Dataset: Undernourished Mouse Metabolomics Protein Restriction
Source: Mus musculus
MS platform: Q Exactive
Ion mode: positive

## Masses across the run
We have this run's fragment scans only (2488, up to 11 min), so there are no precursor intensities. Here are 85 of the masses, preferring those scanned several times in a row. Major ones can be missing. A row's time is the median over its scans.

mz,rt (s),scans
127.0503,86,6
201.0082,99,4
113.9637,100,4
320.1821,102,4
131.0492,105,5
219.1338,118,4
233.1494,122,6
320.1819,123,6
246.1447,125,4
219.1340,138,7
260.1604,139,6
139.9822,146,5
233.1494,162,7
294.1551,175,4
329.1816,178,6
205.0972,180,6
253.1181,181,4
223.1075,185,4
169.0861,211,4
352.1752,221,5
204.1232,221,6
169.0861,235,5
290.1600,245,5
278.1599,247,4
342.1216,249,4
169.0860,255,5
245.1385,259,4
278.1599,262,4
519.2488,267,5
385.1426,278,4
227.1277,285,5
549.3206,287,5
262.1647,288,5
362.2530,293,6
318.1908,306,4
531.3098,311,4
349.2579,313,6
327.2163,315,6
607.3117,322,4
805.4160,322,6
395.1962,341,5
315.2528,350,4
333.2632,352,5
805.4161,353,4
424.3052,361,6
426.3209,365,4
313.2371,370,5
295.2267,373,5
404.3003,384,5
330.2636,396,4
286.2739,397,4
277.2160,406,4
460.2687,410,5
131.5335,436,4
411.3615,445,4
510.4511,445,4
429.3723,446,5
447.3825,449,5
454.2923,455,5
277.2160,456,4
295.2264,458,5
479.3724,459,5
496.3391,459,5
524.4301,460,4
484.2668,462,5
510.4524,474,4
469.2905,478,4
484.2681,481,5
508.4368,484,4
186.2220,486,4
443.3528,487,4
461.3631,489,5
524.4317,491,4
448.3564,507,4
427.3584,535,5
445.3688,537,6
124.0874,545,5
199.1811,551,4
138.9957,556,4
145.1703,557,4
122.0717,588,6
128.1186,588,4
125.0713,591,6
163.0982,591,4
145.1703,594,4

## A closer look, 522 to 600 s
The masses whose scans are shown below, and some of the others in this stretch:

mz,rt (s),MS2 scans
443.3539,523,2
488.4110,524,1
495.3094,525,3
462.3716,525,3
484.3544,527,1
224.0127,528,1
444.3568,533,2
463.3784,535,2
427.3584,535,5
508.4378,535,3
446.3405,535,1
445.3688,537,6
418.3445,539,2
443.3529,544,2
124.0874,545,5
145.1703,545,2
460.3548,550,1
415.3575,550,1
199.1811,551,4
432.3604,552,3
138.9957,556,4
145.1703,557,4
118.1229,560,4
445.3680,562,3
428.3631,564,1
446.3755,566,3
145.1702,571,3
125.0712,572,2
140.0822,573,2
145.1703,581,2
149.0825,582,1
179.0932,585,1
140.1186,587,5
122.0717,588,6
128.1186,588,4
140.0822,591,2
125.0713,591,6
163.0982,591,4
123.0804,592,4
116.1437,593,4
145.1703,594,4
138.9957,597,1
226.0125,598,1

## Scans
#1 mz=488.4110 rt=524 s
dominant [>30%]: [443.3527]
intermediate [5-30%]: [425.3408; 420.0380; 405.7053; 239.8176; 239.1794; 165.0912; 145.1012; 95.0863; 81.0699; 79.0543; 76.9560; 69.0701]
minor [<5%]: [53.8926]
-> Ion formula probably C31H54NO3+. Estimated probability 0.75.
Candidates for C31H50O3 [M+NH4]+, with the chance of each: CCCCCCCCCCCC(=O)OC1CCC2(C)C(=CCC3C4CCC(=O)C4(C)CCC32)C1, p=0.14 | something else, p=0.86
Peaks: 69.0701: C5H9+ | 79.0543: C6H7+ | 81.0699: C6H9+ | 95.0863: C7H11+ | 145.1012: C11H13+ | 165.0912: C10H13O2+ | 239.1794: C18H23+ | 425.3408: C29H45O2+ | 443.3527: C29H47O3+

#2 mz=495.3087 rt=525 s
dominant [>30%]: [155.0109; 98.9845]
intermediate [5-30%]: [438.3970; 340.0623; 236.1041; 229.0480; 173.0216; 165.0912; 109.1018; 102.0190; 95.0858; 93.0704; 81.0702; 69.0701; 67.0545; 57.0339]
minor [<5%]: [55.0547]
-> Likely formula C24H47O8P ([M+H]+, ion C24H48O8P+). Estimated probability 0.97. Likely class: Glycerophospholipids.
Peaks: 55.0547: C4H7+ | 57.0339: C3H5O+ | 67.0545: C5H7+ | 69.0701: C5H9+ | 81.0702: C6H9+ | 93.0704: C7H9+ | 95.0858: C7H11+ | 98.9845: H4O4P+ | 109.1018: C8H13+ | 155.0109: C3H8O5P+ | 165.0912: C10H13O2+ | 173.0216: C3H10O6P+ | 229.0480: C6H14O7P+

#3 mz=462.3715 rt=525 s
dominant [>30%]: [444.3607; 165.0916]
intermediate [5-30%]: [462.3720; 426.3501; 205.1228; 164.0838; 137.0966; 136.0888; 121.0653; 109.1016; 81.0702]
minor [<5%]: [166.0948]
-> Level 4: C25H53NO4P+.
Peaks: 81.0702: C6H9+ | 109.1016: C8H13+ | 121.0653: C8H9O+ | 137.0966: C9H13O+ | 444.3607: C25H51NO3P+ | 462.3720: C25H53NO4P+ precursor

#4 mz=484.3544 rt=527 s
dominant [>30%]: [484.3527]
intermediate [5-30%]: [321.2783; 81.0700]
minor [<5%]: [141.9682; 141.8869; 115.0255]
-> Best formula C27H50NO4P as [M+H]+; not identified further.
Peaks: 81.0700: C6H9+ | 141.9682: C4HNO3P+ | 484.3527: C27H51NO4P+ precursor

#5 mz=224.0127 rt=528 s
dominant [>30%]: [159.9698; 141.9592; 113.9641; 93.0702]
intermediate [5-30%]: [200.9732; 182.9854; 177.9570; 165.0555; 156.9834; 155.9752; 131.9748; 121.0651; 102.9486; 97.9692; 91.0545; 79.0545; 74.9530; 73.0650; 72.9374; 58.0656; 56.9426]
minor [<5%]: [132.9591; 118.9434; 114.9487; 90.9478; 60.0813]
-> Reads as inorganic or metal-containing ion. Estimated probability 0.80.

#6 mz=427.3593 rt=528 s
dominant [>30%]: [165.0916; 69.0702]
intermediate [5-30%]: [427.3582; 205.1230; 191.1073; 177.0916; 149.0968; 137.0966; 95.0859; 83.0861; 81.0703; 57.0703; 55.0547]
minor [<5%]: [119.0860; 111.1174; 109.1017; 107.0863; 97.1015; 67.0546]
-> Likely formula C29H46O2 ([M+H]+, ion C29H47O2+). Estimated probability 0.85. Likely class: Prenol lipids.
Candidates for C29H46O2 [M+H]+, with the chance of each: CC(C)=CCCC(C)=CCCC(C)CCCC1(C)CCc2c(C)c(O)c(C)c(C)c2O1, p=0.49 | something else, p=0.51
Peaks: 55.0547: C4H7+ | 57.0703: C4H9+ | 67.0546: C5H7+ | 69.0702: C5H9+ | 81.0703: C6H9+ | 83.0861: C6H11+ | 95.0859: C7H11+ | 97.1015: C7H13+ | 107.0863: C8H11+ | 109.1017: C8H13+ | 111.1174: C8H15+ | 119.0860: C9H11+ | 137.0966: C9H13O+ | 149.0968: C10H13O+ | 165.0916: C10H13O2+ | 177.0916: C11H13O2+ | 191.1073: C12H15O2+ | 205.1230: C13H17O2+ | 427.3582: C29H47O2+ precursor

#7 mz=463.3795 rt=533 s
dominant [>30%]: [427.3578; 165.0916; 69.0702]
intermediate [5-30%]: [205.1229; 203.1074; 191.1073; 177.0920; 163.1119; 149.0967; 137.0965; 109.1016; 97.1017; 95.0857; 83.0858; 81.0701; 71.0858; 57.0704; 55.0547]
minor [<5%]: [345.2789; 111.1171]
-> Tentatively Cc1c(C)c2c(c(C)c1O)CCC(C)(CCCC(C)CCCC(C)(O)CCCC(C)(C)O)O2 or a related isomer (C29H50O4, [M+H]+). Estimated probability 0.51. Likely class: Prenol lipids.
Candidates for C29H50O4 [M+H]+, with the chance of each: Cc1c(C)c2c(c(C)c1O)CCC(C)(CCCC(C)CCCC(C)(O)CCCC(C)(C)O)O2, p=0.15 | Cc1c(C)c2c(c(C)c1O)CCC(C)(CCCC(C)CC(O)CC(C)CCCC(C)(C)O)O2, p=0.05 | something else, p=0.80
Peaks: 55.0547: C4H7+ | 57.0704: C4H9+ | 69.0702: C5H9+ | 71.0858: C5H11+ | 81.0701: C6H9+ | 83.0858: C6H11+ | 95.0857: C7H11+ | 97.1017: C7H13+ | 109.1016: C8H13+ | 111.1171: C8H15+ | 137.0965: C9H13O+ | 149.0967: C10H13O+ | 163.1119: C11H15O+ | 165.0916: C10H13O2+ | 191.1073: C12H15O2+ | 203.1074: C13H15O2+ | 205.1229: C13H17O2+ | 345.2789: C23H37O2+ | 427.3578: C29H47O2+

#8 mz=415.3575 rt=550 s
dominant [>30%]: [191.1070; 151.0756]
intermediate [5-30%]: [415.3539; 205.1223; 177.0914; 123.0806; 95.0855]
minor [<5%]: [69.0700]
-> Ion formula probably C28H47O2+. Estimated probability 0.87. Likely class: Prenol lipids.
Peaks: 69.0700: C5H9+ | 95.0855: C7H11+ | 123.0806: C8H11O+ | 151.0756: C9H11O2+ | 177.0914: C11H13O2+ | 191.1070: C12H15O2+ | 205.1223: C13H17O2+ | 415.3539: C28H47O2+ precursor

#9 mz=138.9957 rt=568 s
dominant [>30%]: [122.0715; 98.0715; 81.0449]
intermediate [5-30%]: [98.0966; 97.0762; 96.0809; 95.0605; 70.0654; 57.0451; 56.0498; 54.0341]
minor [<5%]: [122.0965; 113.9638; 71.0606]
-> Likely iron adduct ion: FeC4H7N2+. This scan alone may not settle the call. Estimated probability 0.87.

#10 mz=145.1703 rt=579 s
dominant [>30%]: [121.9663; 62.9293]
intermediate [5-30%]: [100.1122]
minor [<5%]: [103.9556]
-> Likely formula C8H20N2 ([M+H]+, ion C8H21N2+). Much of the strong signal is not assigned to this ion.

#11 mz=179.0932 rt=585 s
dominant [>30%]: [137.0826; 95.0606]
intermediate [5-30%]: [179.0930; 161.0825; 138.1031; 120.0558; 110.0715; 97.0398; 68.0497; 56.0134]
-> Likely formula C8H10N4O ([M+H]+, ion C8H11N4O+). Estimated probability 0.90.
Peaks: 56.0134: C2H2NO+ | 68.0497: C4H6N+ | 95.0606: C5H7N2+ | 97.0398: C4H5N2O+ | 110.0715: C5H8N3+ | 120.0558: C6H6N3+ | 137.0826: C6H9N4+ | 161.0825: C8H9N4+ | 179.0930: C8H11N4O+ precursor

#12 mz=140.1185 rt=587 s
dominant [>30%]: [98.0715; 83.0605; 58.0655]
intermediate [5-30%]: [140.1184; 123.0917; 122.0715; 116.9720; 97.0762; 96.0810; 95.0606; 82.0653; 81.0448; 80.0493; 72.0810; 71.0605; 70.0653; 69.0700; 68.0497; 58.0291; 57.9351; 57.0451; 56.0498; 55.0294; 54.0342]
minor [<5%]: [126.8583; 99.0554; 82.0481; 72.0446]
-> Likely formula C7H13N3 ([M+H]+, ion C7H14N3+). Estimated probability 0.87.
Peaks: 54.0342: C3H4N+ | 55.0294: C2H3N2+ | 56.0498: C3H6N+ | 57.0451: C2H5N2+ | 58.0655: C3H8N+ | 68.0497: C4H6N+ | 69.0700: C5H9+ | 70.0653: C4H8N+ | 71.0605: C3H7N2+ | 72.0810: C4H10N+ | 80.0493: C5H6N+ | 81.0448: C4H5N2+ | 82.0653: C5H8N+ | 83.0605: C4H7N2+ | 95.0606: C5H7N2+ | 96.0810: C6H10N+ | 97.0762: C5H9N2+ | 98.0715: C4H8N3+ | 123.0917: C7H11N2+ | 140.1184: C7H14N3+ precursor

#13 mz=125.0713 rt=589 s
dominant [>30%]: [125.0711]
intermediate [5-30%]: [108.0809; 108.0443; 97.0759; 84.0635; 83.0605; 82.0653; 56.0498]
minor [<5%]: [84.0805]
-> Likely formula C6H8N2O ([M+H]+, ion C6H9N2O+). Estimated probability 0.75.
Peaks: 56.0498: C3H6N+ | 82.0653: C5H8N+ | 83.0605: C4H7N2+ | 97.0759: C5H9N2+ | 108.0443: C6H6NO+ | 125.0711: C6H9N2O+ precursor

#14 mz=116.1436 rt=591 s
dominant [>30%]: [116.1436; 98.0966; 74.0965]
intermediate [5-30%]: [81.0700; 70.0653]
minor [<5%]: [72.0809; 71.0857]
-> Likely formula C7H17N ([M+H]+, ion C7H18N+).

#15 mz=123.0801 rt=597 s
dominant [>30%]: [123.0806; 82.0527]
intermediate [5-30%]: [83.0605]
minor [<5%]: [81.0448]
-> Ion formula probably C8H11O+. This scan alone may not settle the call. Much of the strong signal is not assigned to this ion.

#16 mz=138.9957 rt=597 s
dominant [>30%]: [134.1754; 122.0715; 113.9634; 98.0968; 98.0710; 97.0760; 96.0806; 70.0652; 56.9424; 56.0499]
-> Reads as inorganic or metal-containing ion. This scan alone may not settle the call. Estimated probability 0.74.

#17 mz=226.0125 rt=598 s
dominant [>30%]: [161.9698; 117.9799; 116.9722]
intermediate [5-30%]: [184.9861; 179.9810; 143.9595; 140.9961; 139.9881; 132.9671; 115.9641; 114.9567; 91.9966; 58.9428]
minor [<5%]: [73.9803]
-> Reads as inorganic or metal-containing ion. Estimated probability 0.80.

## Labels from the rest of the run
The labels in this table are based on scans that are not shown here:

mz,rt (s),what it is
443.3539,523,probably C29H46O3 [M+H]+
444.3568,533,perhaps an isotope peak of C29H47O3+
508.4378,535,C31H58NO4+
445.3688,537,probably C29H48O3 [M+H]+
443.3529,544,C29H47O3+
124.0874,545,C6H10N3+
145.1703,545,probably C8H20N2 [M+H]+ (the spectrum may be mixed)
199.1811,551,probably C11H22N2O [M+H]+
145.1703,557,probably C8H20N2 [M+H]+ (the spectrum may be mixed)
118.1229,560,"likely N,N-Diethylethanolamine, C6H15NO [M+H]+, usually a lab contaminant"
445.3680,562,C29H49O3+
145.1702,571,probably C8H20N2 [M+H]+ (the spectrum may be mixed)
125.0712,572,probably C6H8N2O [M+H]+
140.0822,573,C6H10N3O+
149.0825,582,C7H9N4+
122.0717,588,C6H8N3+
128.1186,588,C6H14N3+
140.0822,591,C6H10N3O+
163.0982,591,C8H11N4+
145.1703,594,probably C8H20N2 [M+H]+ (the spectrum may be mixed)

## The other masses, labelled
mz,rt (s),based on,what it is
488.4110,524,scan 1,tentatively C31H54NO3+
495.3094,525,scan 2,probably C24H47O8P [M+H]+
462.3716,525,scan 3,C25H53NO4P+
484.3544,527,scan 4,probably C27H50NO4P [M+H]+
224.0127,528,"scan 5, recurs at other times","probably an inorganic or metal-containing ion (perhaps background, or a peak's tail)"
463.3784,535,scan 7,"tentatively Cc1c(C)c2c(c(C)c1O)CCC(C)(CCCC(C)CCCC(C)(O)CCCC(C)(C)O)O2 or an isomer, C29H50O4 [M+H]+"
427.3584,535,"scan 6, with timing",probably [M+H-2H2O]+ of the molecule that gives 463.3784 (C29H50O4)
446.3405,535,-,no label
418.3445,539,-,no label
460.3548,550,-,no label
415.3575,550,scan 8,tentatively C28H47O2+
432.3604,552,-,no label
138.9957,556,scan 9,probably an iron adduct ion
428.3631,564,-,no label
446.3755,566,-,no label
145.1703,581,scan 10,probably C8H20N2 [M+H]+ (the spectrum may be mixed)
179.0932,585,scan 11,probably C8H10N4O [M+H]+
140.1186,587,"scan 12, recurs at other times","probably C7H13N3 [M+H]+ (perhaps background, or a peak's tail)"
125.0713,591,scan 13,probably C6H8N2O [M+H]+
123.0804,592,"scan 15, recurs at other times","tentatively C8H11O+ (the spectrum may be mixed) (perhaps background, or a peak's tail)"
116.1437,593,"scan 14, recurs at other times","probably C7H17N [M+H]+ (perhaps background, or a peak's tail)"
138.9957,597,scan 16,probably an inorganic or metal-containing ion
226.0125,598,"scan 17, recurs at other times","probably an inorganic or metal-containing ion (perhaps background, or a peak's tail)"

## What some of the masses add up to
- At 535 s, 2 masses probably come from one molecule, tentatively Cc1c(C)c2c(c(C)c1O)CCC(C)(CCCC(C)CCCC(C)(O)CCCC(C)(C)O)O2 or an isomer (C29H50O4): 463.3784 [M+H]+ and 427.3584 [M+H-2H2O]+.